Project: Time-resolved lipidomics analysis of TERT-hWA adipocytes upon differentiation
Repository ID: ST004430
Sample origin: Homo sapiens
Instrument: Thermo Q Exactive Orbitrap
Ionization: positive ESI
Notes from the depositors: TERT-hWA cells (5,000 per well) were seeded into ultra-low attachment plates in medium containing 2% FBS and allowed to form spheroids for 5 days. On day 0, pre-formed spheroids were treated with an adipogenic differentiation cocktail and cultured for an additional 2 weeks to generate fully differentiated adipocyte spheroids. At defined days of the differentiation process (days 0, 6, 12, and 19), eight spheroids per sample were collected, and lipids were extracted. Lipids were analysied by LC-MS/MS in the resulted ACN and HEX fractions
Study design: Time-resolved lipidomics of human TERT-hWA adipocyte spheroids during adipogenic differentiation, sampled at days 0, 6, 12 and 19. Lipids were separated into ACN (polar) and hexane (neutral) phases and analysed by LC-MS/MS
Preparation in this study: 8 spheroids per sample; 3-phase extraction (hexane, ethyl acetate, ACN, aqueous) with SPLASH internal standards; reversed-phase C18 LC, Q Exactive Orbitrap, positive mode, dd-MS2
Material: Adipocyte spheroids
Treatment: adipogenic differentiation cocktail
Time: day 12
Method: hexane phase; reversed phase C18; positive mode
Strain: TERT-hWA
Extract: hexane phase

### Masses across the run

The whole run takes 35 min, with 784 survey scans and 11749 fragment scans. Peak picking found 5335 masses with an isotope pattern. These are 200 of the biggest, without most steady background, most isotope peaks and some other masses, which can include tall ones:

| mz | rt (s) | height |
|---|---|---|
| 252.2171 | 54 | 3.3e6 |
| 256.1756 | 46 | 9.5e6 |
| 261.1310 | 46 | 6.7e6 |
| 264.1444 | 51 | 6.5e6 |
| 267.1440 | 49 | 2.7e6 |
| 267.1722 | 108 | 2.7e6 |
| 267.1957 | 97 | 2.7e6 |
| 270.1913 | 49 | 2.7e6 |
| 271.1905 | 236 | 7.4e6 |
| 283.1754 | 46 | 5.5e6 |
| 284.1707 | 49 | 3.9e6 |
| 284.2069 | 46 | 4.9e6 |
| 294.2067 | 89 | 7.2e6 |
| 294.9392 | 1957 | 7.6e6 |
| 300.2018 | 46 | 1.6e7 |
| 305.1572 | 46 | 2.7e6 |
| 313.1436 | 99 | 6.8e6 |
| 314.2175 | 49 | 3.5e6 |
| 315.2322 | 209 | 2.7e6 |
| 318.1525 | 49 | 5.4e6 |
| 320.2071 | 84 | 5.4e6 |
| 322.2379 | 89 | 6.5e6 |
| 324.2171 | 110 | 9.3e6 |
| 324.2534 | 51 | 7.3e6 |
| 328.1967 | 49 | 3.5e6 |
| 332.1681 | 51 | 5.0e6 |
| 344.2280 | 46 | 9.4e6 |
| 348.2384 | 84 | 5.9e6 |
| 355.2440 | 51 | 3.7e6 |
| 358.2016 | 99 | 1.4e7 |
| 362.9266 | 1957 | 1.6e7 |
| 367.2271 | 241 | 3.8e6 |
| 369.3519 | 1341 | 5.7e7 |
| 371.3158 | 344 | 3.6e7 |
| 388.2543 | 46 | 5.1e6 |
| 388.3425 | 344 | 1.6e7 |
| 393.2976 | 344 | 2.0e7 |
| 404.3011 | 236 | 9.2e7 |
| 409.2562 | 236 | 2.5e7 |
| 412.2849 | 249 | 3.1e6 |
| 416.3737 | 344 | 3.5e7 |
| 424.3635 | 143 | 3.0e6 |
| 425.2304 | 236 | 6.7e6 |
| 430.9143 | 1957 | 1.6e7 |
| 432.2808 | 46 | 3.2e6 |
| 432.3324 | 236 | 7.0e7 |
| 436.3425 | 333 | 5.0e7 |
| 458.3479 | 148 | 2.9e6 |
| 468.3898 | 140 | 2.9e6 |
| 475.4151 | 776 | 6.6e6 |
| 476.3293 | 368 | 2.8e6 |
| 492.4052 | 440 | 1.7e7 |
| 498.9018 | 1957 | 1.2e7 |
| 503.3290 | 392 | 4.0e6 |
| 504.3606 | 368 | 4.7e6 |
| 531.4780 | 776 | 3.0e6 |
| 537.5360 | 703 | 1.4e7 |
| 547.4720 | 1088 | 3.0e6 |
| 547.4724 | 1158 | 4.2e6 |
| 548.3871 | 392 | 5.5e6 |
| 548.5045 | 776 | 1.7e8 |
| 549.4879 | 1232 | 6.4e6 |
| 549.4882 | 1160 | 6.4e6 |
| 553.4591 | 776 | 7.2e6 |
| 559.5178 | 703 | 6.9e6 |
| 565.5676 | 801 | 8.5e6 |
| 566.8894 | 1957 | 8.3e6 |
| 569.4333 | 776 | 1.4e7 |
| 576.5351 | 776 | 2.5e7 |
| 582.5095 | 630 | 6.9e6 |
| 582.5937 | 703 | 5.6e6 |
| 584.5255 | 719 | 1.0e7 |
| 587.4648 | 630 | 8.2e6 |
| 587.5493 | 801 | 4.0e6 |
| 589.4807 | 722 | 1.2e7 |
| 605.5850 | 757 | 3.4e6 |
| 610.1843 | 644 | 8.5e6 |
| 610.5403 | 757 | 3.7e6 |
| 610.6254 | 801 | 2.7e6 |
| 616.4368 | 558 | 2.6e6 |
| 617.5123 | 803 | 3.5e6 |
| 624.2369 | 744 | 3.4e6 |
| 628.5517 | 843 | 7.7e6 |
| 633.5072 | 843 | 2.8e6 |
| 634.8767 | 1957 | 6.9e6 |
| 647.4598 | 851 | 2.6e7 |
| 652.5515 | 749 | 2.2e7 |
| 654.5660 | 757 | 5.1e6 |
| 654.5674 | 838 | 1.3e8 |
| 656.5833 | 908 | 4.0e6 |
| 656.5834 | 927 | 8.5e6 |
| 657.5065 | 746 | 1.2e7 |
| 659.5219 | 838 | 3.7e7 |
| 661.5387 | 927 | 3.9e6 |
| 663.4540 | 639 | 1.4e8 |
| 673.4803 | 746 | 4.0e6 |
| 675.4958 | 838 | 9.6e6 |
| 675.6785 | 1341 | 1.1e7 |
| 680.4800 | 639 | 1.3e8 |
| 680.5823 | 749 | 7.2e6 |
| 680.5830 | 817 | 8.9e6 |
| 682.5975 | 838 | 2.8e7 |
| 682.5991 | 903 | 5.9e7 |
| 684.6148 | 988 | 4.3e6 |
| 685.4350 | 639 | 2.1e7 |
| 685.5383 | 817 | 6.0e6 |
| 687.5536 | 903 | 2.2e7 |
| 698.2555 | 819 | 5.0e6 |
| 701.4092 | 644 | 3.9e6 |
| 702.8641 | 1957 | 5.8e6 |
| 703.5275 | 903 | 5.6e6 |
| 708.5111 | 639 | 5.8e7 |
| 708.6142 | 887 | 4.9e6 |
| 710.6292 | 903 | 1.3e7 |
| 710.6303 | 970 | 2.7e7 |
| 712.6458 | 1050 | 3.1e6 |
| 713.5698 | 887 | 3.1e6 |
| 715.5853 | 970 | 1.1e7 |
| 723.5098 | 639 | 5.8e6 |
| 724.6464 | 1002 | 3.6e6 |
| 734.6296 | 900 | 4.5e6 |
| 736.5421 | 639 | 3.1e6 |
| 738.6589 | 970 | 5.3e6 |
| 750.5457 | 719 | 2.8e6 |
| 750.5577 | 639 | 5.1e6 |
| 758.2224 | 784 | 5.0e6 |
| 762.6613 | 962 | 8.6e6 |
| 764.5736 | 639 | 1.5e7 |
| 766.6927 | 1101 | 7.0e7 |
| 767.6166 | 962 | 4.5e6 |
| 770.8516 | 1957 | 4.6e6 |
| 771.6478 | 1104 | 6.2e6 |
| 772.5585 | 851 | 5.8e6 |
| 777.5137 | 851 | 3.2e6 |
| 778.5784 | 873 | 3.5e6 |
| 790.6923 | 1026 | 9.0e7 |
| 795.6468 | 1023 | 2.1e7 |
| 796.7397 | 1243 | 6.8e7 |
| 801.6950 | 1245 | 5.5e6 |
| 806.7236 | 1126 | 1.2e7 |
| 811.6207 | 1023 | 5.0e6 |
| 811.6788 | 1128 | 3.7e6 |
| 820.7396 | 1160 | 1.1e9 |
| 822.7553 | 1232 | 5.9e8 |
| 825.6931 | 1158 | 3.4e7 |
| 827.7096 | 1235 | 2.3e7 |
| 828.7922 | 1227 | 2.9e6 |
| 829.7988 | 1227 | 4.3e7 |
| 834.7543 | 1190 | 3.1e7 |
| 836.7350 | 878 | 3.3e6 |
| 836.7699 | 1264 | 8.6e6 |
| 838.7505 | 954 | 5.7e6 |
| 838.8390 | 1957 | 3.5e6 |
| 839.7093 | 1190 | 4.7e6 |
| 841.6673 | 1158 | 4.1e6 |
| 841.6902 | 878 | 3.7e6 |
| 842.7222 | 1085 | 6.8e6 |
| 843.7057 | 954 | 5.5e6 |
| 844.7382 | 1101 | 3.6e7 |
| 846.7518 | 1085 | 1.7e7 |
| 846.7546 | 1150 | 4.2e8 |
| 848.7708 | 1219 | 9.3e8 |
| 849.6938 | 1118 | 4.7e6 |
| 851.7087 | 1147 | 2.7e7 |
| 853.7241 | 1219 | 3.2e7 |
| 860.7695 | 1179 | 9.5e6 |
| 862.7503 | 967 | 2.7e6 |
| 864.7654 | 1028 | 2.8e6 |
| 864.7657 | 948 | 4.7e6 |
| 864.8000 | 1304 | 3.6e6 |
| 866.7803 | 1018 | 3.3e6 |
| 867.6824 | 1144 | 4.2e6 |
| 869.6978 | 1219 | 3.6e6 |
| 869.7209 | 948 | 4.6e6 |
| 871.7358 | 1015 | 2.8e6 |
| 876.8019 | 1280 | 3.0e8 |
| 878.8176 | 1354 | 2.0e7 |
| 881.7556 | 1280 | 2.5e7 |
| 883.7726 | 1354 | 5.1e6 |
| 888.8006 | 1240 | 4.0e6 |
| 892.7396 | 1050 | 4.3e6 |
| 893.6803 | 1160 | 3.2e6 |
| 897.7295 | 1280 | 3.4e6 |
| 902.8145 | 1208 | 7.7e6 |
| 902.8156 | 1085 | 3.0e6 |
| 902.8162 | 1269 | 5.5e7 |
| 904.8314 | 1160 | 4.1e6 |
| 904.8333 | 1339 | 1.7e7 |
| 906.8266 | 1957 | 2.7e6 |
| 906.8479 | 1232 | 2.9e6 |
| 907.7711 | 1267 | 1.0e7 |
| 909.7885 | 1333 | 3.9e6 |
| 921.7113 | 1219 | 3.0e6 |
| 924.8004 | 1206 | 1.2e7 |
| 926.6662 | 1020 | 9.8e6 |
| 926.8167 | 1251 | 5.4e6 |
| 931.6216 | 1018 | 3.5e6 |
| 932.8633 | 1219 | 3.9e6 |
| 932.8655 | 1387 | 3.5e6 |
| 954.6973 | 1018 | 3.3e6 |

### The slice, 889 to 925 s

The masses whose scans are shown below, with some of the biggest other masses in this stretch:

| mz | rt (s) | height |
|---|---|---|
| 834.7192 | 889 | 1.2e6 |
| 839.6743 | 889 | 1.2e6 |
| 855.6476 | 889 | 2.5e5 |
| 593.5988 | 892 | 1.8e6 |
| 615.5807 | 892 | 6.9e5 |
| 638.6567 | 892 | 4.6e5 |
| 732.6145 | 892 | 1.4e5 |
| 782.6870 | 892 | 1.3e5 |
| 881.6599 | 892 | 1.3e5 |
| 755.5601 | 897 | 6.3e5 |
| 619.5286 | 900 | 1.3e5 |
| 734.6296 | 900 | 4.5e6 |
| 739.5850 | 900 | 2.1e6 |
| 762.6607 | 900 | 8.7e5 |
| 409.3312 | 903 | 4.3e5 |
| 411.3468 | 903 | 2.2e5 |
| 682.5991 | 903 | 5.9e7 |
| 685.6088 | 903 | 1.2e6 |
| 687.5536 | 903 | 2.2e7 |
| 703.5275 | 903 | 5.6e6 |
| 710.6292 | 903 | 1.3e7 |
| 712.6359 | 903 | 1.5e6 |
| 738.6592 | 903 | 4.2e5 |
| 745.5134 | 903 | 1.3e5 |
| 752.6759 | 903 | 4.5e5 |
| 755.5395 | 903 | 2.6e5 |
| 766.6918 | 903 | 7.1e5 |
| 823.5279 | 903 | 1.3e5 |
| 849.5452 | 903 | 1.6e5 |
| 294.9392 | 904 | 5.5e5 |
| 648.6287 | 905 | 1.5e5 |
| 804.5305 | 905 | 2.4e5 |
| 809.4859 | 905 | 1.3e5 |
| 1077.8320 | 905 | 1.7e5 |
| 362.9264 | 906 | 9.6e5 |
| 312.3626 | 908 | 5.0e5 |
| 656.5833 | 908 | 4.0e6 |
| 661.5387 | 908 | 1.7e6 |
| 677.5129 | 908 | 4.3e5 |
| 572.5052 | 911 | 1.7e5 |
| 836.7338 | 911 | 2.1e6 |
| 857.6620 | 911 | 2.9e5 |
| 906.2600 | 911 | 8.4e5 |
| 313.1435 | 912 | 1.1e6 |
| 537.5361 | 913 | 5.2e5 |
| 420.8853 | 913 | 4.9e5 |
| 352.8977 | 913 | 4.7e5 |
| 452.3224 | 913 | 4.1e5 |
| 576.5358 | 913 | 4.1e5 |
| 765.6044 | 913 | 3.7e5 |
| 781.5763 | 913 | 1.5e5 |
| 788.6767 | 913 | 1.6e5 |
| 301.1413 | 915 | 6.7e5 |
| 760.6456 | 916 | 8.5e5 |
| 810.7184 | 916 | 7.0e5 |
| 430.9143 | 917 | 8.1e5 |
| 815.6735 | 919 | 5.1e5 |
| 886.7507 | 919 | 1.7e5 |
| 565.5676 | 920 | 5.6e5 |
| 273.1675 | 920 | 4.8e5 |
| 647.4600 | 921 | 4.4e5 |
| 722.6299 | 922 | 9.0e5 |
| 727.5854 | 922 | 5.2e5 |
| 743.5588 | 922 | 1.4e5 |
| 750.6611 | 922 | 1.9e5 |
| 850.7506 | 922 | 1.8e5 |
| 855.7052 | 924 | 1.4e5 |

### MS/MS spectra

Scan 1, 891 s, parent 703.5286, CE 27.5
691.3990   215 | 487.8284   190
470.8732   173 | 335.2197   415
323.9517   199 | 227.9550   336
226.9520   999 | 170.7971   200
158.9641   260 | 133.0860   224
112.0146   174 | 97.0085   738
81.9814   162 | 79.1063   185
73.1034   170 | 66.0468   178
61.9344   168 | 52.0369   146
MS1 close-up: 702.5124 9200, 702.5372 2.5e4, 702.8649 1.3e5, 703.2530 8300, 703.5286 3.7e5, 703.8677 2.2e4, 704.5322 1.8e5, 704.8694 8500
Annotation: Composition C41H76KO6+; not identified further. This ion alone may not settle the call. Some main peaks are unassigned, so the spectrum may be mixed.

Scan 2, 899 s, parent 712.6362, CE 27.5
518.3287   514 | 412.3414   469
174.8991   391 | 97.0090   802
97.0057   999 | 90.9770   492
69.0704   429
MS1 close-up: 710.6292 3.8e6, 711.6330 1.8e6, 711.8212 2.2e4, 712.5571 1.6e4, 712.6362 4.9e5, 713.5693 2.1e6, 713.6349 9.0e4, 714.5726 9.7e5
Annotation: Tentative composition C43H84NO6+. What was isolated is the M+2 isotope of that ion.

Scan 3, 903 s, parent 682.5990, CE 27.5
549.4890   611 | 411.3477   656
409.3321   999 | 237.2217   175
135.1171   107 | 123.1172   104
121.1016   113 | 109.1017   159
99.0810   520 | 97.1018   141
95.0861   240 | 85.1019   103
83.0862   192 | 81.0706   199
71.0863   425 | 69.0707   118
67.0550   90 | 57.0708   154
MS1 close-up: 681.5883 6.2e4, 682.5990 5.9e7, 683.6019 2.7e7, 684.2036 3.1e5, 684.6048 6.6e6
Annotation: Comes out with scan 1, and together they fit one molecule, C41H76O6, as [M+K]+ there and [M+NH4]+ here. triacylglycerol; TG 38:1; C41H76O6; [M+NH4]+.

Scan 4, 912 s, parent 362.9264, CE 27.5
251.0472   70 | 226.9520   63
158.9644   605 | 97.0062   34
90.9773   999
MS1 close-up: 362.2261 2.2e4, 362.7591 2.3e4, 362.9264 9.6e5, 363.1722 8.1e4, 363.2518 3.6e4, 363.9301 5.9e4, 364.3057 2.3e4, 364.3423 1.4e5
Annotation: Likely salt cluster ion.

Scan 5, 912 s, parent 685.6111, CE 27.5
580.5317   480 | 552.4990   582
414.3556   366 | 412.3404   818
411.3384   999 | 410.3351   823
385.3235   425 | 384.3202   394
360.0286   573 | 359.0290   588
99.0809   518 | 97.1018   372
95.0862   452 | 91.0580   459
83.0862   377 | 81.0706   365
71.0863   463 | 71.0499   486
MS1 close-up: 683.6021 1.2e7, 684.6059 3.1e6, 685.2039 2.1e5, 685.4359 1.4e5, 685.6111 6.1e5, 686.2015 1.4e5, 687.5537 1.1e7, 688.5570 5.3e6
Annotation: By mass alone: 99.0809 C6H11O+, 95.0862 C7H11+, 83.0862 C6H11+, 71.0863 C5H11+, 71.0499 C4H7O+. No confident formula. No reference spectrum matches.

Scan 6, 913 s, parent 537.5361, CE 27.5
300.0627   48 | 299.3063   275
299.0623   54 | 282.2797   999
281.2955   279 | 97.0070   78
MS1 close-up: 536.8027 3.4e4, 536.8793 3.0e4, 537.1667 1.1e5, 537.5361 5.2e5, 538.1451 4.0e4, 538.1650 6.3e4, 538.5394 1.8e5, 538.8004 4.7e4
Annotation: Assigned product ions: 299.3063 C18H39N2O+, 282.2797 C18H36NO+, 281.2955 C18H37N2+. [M+H]+ of C34H68N2O2; probably N-[2-(hexadecanoylamino)ethyl]hexadecanamide, CCCCCCCCCCCCCCCC(=O)NCCNC(=O)CCCCCCCCCCCCCCC or a near isomer. Likely class: Fatty Acyls.

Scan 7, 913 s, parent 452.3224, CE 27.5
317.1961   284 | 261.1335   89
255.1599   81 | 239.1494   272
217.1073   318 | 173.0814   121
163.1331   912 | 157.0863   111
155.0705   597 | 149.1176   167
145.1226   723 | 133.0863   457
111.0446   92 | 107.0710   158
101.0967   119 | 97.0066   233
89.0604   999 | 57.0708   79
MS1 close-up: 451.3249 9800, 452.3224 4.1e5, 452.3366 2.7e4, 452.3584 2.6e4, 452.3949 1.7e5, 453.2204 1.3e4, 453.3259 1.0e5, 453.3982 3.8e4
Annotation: Fragments: 217.1073 C10H17O5+, 163.1331 C8H19O3+, 155.0705 C8H11O3+, 145.1226 C8H17O2+, 133.0863 C6H13O3+, 89.0604 C4H9O2+. Likely Bis[2-(2-butoxyethoxy)ethyl] hexandioate, CCCCOCCOCCOC(=O)CCCCC(=O)OCCOCCOCCCC (C22H42O8, [M+NH4]+).
Ranked candidates for C22H42O8 [M+NH4]+: 0.72 Bis[2-(2-butoxyethoxy)ethyl] hexandioate, CCCCOCCOCCOC(=O)CCCCC(=O)OCCOCCOCCCC; 0.28 something else

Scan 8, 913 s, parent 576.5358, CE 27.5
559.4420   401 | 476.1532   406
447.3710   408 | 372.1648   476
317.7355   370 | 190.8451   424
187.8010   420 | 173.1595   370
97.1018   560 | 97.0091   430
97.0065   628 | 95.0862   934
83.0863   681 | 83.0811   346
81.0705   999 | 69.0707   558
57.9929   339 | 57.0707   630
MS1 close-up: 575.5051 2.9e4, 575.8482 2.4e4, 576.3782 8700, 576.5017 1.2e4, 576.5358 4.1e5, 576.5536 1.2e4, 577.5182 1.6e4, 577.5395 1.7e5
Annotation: Tentative composition C37H70NO3+.
Ranked candidates for C37H66O3 [M+NH4]+: 0.08 Epomusenin A, CCCCCCCCCCCCC=CCCC1OC1CCCCCCCCCCCCCCC1=CC(C)OC1=O; 0.03 CCCCCCCCCCCCCCC=CCCC1OC1CCCCCCCCCCCCC1=CC(C)OC1=O; 0.89 something else

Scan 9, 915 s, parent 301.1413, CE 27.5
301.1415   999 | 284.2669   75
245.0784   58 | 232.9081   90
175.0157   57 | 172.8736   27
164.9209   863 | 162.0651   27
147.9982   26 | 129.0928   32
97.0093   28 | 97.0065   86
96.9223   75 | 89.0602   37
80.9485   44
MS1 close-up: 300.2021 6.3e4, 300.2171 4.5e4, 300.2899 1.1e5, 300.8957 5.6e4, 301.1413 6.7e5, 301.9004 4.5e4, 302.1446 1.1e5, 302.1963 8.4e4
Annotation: Composition C16H22NaO4+; not identified further. This ion alone may not settle the call.

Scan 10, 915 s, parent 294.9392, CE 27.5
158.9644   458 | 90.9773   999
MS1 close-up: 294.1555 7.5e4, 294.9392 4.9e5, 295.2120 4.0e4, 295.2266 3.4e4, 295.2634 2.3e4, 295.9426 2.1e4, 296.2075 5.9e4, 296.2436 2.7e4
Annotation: Likely salt cluster ion.

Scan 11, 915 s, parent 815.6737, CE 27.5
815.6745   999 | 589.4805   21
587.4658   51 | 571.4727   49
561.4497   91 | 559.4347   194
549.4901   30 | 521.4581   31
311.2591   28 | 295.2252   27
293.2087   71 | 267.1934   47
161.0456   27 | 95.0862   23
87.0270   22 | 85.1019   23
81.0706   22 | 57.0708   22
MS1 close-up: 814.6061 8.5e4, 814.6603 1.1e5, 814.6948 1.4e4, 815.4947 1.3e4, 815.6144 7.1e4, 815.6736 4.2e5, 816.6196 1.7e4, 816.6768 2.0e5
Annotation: Tentative composition C49H92NaO7+.

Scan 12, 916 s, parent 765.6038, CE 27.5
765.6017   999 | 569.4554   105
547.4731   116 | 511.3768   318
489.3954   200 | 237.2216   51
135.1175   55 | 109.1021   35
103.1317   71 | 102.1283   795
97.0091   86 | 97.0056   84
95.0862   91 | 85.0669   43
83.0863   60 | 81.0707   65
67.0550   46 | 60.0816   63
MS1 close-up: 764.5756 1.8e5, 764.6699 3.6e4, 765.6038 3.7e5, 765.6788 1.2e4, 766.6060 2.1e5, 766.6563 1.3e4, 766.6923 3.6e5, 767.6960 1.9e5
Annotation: Tentative composition C47H82NaO6+. Likely class: Glycerolipids. This ion alone may not settle the call.

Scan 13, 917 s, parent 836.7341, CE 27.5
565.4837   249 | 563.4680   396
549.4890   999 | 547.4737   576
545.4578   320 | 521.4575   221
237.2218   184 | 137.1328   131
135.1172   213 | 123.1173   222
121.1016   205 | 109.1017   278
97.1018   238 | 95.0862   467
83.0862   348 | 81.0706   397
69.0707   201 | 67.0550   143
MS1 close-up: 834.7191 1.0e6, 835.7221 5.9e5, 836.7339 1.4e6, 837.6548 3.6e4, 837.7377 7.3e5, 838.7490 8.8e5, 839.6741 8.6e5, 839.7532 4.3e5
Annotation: Peaks explained: 549.4890 C35H65O4+, 547.4737 C35H63O4+, 95.0862 C7H11+, 81.0706 C6H9+. C51H98NO7+; most likely C51H94O7 as [M+NH4]+. No structure assigned. Likely class: Glycerolipids.

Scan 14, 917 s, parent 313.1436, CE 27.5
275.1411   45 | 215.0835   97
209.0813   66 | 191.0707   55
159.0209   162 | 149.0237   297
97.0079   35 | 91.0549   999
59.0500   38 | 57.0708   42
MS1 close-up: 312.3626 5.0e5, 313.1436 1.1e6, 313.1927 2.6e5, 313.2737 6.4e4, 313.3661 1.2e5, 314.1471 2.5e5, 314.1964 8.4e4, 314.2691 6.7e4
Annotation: Assigned product ions: 209.0813 C11H13O4+, 191.0707 C11H11O3+, 149.0237 C8H5O3+, 91.0549 C7H7+. [M+H]+ of C19H20O4; probably Benzyl butyl phthalate, CCCCOC(=O)c1ccccc1C(=O)OCc1ccccc1 or a near isomer. Likely class: Benzene and substituted derivatives.

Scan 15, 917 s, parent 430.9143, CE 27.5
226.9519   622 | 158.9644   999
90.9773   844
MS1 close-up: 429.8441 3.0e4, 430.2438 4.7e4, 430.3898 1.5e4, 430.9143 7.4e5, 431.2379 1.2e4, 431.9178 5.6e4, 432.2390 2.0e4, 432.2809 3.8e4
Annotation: Likely salt cluster ion.

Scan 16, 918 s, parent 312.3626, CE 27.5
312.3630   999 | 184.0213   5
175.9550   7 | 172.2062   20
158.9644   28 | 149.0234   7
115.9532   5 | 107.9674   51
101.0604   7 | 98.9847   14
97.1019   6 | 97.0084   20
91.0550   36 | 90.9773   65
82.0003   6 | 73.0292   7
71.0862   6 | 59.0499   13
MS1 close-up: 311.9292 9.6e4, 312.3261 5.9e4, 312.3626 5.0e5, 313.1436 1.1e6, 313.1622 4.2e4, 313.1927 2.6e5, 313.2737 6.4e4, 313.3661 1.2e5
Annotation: By mass alone: 172.2062 C11H26N+, 101.0604 C5H9O2+, 91.0550 C7H7+, 73.0292 C3H5O2+, 59.0499 C3H7O+. Commonly read as 91.0550 (benzyl or tropylium), though other structures fit. No confident formula. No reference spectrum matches.

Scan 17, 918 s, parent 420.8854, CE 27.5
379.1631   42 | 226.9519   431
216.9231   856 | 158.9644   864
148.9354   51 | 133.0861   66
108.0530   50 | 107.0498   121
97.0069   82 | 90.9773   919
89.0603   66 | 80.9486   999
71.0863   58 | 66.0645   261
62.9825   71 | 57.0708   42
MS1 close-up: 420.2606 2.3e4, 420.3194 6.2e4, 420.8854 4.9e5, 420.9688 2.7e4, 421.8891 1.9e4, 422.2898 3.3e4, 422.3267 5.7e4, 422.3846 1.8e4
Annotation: Likely inorganic or metal-containing ion.

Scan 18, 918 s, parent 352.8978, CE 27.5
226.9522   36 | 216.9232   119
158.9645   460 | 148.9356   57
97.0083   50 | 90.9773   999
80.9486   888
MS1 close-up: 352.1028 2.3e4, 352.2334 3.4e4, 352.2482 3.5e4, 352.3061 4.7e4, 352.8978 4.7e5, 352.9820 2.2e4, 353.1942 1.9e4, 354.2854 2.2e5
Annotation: Likely inorganic or metal-containing ion.

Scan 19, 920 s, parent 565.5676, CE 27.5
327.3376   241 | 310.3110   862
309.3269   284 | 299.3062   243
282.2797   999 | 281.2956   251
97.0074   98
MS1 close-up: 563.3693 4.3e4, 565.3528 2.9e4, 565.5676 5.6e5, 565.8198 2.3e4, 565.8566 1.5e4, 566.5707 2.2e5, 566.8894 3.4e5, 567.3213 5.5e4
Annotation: Assigned ions: 327.3376 C20H43N2O+, 310.3110 C20H40NO+, 309.3269 C20H41N2+, 299.3062 C18H39N2O+, 282.2797 C18H36NO+, 281.2956 C18H37N2+. [M+H]+ of C36H72N2O2; probably N-[2-(hexadecanoylamino)ethyl]octadecanamide, CCCCCCCCCCCCCCCCCC(=O)NCCNC(=O)CCCCCCCCCCCCCCC or a near isomer. Likely class: Fatty Acyls.

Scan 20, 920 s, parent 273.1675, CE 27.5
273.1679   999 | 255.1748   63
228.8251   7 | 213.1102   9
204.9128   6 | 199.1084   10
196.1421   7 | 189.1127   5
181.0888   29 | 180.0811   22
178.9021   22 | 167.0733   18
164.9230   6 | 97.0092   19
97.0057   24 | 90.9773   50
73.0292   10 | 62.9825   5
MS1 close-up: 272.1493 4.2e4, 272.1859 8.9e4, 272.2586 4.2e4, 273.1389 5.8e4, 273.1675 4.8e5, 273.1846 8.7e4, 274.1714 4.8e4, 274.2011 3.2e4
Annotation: Composition C12H26NaO5+; not identified further. This ion alone may not settle the call.

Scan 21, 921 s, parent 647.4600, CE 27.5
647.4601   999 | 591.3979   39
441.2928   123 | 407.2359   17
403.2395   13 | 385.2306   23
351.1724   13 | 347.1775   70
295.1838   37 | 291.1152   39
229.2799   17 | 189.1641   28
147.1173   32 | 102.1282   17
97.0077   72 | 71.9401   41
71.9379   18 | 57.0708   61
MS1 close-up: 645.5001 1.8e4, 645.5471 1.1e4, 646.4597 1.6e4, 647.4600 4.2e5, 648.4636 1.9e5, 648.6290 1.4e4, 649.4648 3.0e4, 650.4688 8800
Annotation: Losses from the precursor: C4H8 to 591.3979. Tentatively Irgafos 168, CC(C)(C)c1ccc(OP(Oc2ccc(C(C)(C)C)cc2C(C)(C)C)Oc2ccc(C(C)(C)C)cc2C(C)(C)C)c(C(C)(C)C)c1 (C42H63O3P, [M+H]+). Likely class: Benzene and substituted derivatives.
Ranked candidates for C42H63O3P [M+H]+: 0.58 Irgafos 168, CC(C)(C)c1ccc(OP(Oc2ccc(C(C)(C)C)cc2C(C)(C)C)Oc2ccc(C(C)(C)C)cc2C(C)(C)C)c(C(C)(C)C)c1; 0.07 tris(3,5-ditert-butylphenyl) phosphite, CC(C)(C)c1cc(OP(Oc2cc(C(C)(C)C)cc(C(C)(C)C)c2)Oc2cc(C(C)(C)C)cc(C(C)(C)C)c2)cc(C(C)(C)C)c1; 0.35 something else

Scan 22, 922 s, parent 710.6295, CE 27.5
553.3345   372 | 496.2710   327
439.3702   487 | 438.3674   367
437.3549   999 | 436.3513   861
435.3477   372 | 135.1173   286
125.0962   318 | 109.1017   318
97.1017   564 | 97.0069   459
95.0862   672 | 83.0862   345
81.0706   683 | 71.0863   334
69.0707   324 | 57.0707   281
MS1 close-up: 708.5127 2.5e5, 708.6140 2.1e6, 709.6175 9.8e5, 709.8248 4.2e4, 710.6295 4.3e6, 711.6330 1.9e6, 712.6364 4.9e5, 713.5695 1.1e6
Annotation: Tentative composition C43H84NO6+.

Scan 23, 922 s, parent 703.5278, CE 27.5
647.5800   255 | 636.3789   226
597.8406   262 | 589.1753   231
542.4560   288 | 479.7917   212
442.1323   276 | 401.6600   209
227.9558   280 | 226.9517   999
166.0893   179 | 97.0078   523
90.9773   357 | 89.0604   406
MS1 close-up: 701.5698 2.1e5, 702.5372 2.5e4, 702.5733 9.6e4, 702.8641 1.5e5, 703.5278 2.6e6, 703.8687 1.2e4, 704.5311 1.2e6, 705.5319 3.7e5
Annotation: This mass peaks at the same time as that of scan 3, and the two masses fit one molecule, C41H76O6, as [M+NH4]+ there and [M+K]+ here. So this ion is probably C41H76KO6+.

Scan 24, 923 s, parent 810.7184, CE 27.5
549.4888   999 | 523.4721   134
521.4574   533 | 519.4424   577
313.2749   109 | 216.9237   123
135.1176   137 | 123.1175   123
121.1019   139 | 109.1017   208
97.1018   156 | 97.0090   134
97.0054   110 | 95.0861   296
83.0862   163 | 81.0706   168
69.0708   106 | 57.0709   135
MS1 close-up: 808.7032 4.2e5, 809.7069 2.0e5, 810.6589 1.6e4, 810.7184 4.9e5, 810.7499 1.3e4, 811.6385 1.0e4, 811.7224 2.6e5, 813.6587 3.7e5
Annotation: C49H96NO7+; most likely C49H92O7 as [M+NH4]+. No structure assigned. Likely class: Glycerolipids.

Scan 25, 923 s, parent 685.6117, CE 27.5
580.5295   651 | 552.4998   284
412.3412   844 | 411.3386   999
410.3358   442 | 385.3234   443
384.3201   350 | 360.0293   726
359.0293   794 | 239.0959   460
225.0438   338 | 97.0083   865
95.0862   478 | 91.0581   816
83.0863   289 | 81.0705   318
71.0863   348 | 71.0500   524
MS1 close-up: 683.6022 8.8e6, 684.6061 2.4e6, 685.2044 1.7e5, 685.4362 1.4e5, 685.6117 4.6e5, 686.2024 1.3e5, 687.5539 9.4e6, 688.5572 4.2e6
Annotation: By mass alone: 95.0862 C7H11+, 83.0863 C6H11+, 81.0705 C6H9+, 71.0863 C5H11+, 71.0500 C4H7O+. No confident formula. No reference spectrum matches.

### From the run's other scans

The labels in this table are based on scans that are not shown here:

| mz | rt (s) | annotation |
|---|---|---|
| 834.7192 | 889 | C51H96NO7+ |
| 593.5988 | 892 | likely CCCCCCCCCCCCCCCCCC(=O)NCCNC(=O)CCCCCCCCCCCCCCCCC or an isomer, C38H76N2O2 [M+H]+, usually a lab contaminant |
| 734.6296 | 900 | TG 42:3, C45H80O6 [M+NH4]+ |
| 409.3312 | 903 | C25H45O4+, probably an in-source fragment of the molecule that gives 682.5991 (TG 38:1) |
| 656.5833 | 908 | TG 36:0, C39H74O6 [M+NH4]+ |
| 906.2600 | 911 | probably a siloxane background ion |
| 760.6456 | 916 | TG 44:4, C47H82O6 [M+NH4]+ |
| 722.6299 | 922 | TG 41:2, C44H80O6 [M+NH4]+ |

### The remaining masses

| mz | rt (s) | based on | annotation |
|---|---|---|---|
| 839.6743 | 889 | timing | probably [M+Na]+ of the molecule that gives 834.7192 (C51H92O7) |
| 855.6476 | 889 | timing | probably [M+K]+ of the molecule that gives 834.7192 (C51H92O7) |
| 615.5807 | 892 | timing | probably [M+Na]+ of the molecule that gives 593.5988 (C38H76N2O2), usually a lab contaminant |
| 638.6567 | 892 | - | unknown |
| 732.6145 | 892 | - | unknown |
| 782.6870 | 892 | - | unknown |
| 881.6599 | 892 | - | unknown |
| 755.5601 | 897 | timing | probably [M+K]+ of the molecule that gives 734.6296 (TG 42:3) |
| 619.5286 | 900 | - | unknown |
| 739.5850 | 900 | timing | probably [M+Na]+ of the molecule that gives 734.6296 (TG 42:3) |
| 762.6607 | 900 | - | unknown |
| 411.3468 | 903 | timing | probably an in-source fragment of the molecule that gives 682.5991 (TG 38:1) |
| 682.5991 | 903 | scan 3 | TG 38:1, C41H76O6 [M+NH4]+ |
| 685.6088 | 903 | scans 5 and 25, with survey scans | probably an isotope peak of 682.5991 |
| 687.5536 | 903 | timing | probably [M+Na]+ of the molecule that gives 682.5991 (TG 38:1) |
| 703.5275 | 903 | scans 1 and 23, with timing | probably [M+K]+ of the molecule that gives 682.5991 (TG 38:1) |
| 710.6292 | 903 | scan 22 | tentatively C43H84NO6+ |
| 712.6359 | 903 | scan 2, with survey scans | probably an isotope peak of 710.6292 |
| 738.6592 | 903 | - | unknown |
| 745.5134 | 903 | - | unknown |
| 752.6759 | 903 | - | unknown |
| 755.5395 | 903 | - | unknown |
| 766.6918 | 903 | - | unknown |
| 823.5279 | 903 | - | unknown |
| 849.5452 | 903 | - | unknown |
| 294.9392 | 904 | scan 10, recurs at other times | probably a salt cluster ion (perhaps background, or a peak's tail) |
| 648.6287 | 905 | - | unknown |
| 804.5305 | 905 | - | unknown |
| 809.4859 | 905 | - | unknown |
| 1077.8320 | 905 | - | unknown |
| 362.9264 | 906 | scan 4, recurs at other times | probably a salt cluster ion (perhaps background, or a peak's tail) |
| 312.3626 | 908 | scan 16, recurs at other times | unknown (perhaps background, or a peak's tail) |
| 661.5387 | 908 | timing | probably [M+Na]+ of the molecule that gives 656.5833 (TG 36:0) |
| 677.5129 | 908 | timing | probably [M+K]+ of the molecule that gives 656.5833 (TG 36:0) |
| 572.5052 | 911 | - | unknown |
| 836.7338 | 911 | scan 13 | probably C51H94O7 [M+NH4]+ |
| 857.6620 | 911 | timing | probably [M+K]+ of the molecule that gives 836.7338 (C51H94O7) |
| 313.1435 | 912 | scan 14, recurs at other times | likely Benzyl butyl phthalate or an isomer, C19H20O4 [M+H]+, usually a lab contaminant (perhaps background, or a peak's tail) |
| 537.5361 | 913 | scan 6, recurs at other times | likely N-[2-(hexadecanoylamino)ethyl]hexadecanamide or an isomer, C34H68N2O2 [M+H]+, usually a lab contaminant (perhaps background, or a peak's tail) |
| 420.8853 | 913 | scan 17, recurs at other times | probably an inorganic or metal-containing ion (perhaps background, or a peak's tail) |
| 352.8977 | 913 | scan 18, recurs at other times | probably an inorganic or metal-containing ion (perhaps background, or a peak's tail) |
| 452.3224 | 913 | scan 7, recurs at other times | likely Bis[2-(2-butoxyethoxy)ethyl] hexandioate, C22H42O8 [M+NH4]+, usually a lab contaminant (perhaps background, or a peak's tail) |
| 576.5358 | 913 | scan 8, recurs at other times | tentatively C37H70NO3+ (perhaps background, or a peak's tail) |
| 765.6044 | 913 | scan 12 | tentatively C47H82NaO6+ |
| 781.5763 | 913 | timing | probably [M+K]+ of the molecule that gives 760.6456 (TG 44:4) |
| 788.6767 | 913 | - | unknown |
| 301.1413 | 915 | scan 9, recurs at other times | probably C16H22NaO4+ (perhaps background, or a peak's tail) |
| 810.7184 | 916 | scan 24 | probably C49H92O7 [M+NH4]+ |
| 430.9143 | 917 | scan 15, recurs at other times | probably a salt cluster ion (perhaps background, or a peak's tail) |
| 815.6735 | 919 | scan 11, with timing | probably [M+Na]+ of the molecule that gives 810.7184 (C49H92O7) |
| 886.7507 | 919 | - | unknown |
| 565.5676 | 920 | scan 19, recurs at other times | likely N-[2-(hexadecanoylamino)ethyl]octadecanamide or an isomer, C36H72N2O2 [M+H]+, usually a lab contaminant (perhaps background, or a peak's tail) |
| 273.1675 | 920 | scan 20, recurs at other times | probably C12H26NaO5+ (perhaps background, or a peak's tail) |
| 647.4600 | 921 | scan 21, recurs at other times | tentatively Irgafos 168, C42H63O3P [M+H]+, usually a lab contaminant (perhaps background, or a peak's tail) |
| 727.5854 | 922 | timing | probably [M+Na]+ of the molecule that gives 722.6299 (TG 41:2) |
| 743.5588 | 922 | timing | probably [M+K]+ of the molecule that gives 722.6299 (TG 41:2) |
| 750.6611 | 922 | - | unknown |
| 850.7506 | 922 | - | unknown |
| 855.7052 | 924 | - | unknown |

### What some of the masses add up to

- At 889 s, 3 masses probably come from one molecule, C51H92O7: 834.7192 [M+NH4]+, 839.6743 [M+Na]+ and 855.6476 [M+K]+.
- At 892 s, 2 masses probably come from one molecule, likely CCCCCCCCCCCCCCCCCC(=O)NCCNC(=O)CCCCCCCCCCCCCCCCC or an isomer (C38H76N2O2), usually a lab contaminant: 593.5988 [M+H]+ and 615.5807 [M+Na]+.
- At 900 s, 3 masses probably come from one molecule, TG 42:3 (C45H80O6): 734.6296 [M+NH4]+, 739.5850 [M+Na]+ and 755.5601 [M+K]+.
- At 903 s, 5 masses probably come from one molecule, TG 38:1 (C41H76O6): 682.5991 [M+NH4]+, 687.5536 [M+Na]+, 703.5275 [M+K]+, 409.3312 fragment and 411.3468 fragment.
- At 908 s, 3 masses probably come from one molecule, TG 36:0 (C39H74O6): 656.5833 [M+NH4]+, 661.5387 [M+Na]+ and 677.5129 [M+K]+.
- At 911 s, 2 masses probably come from one molecule, C51H94O7: 836.7338 [M+NH4]+ and 857.6620 [M+K]+.
- At 916 s, 2 masses probably come from one molecule, TG 44:4 (C47H82O6): 760.6456 [M+NH4]+ and 781.5763 [M+K]+.
- At 916 s, 2 masses probably come from one molecule, C49H92O7: 810.7184 [M+NH4]+ and 815.6735 [M+Na]+.
- At 922 s, 3 masses probably come from one molecule, TG 41:2 (C44H80O6): 722.6299 [M+NH4]+, 727.5854 [M+Na]+ and 743.5588 [M+K]+.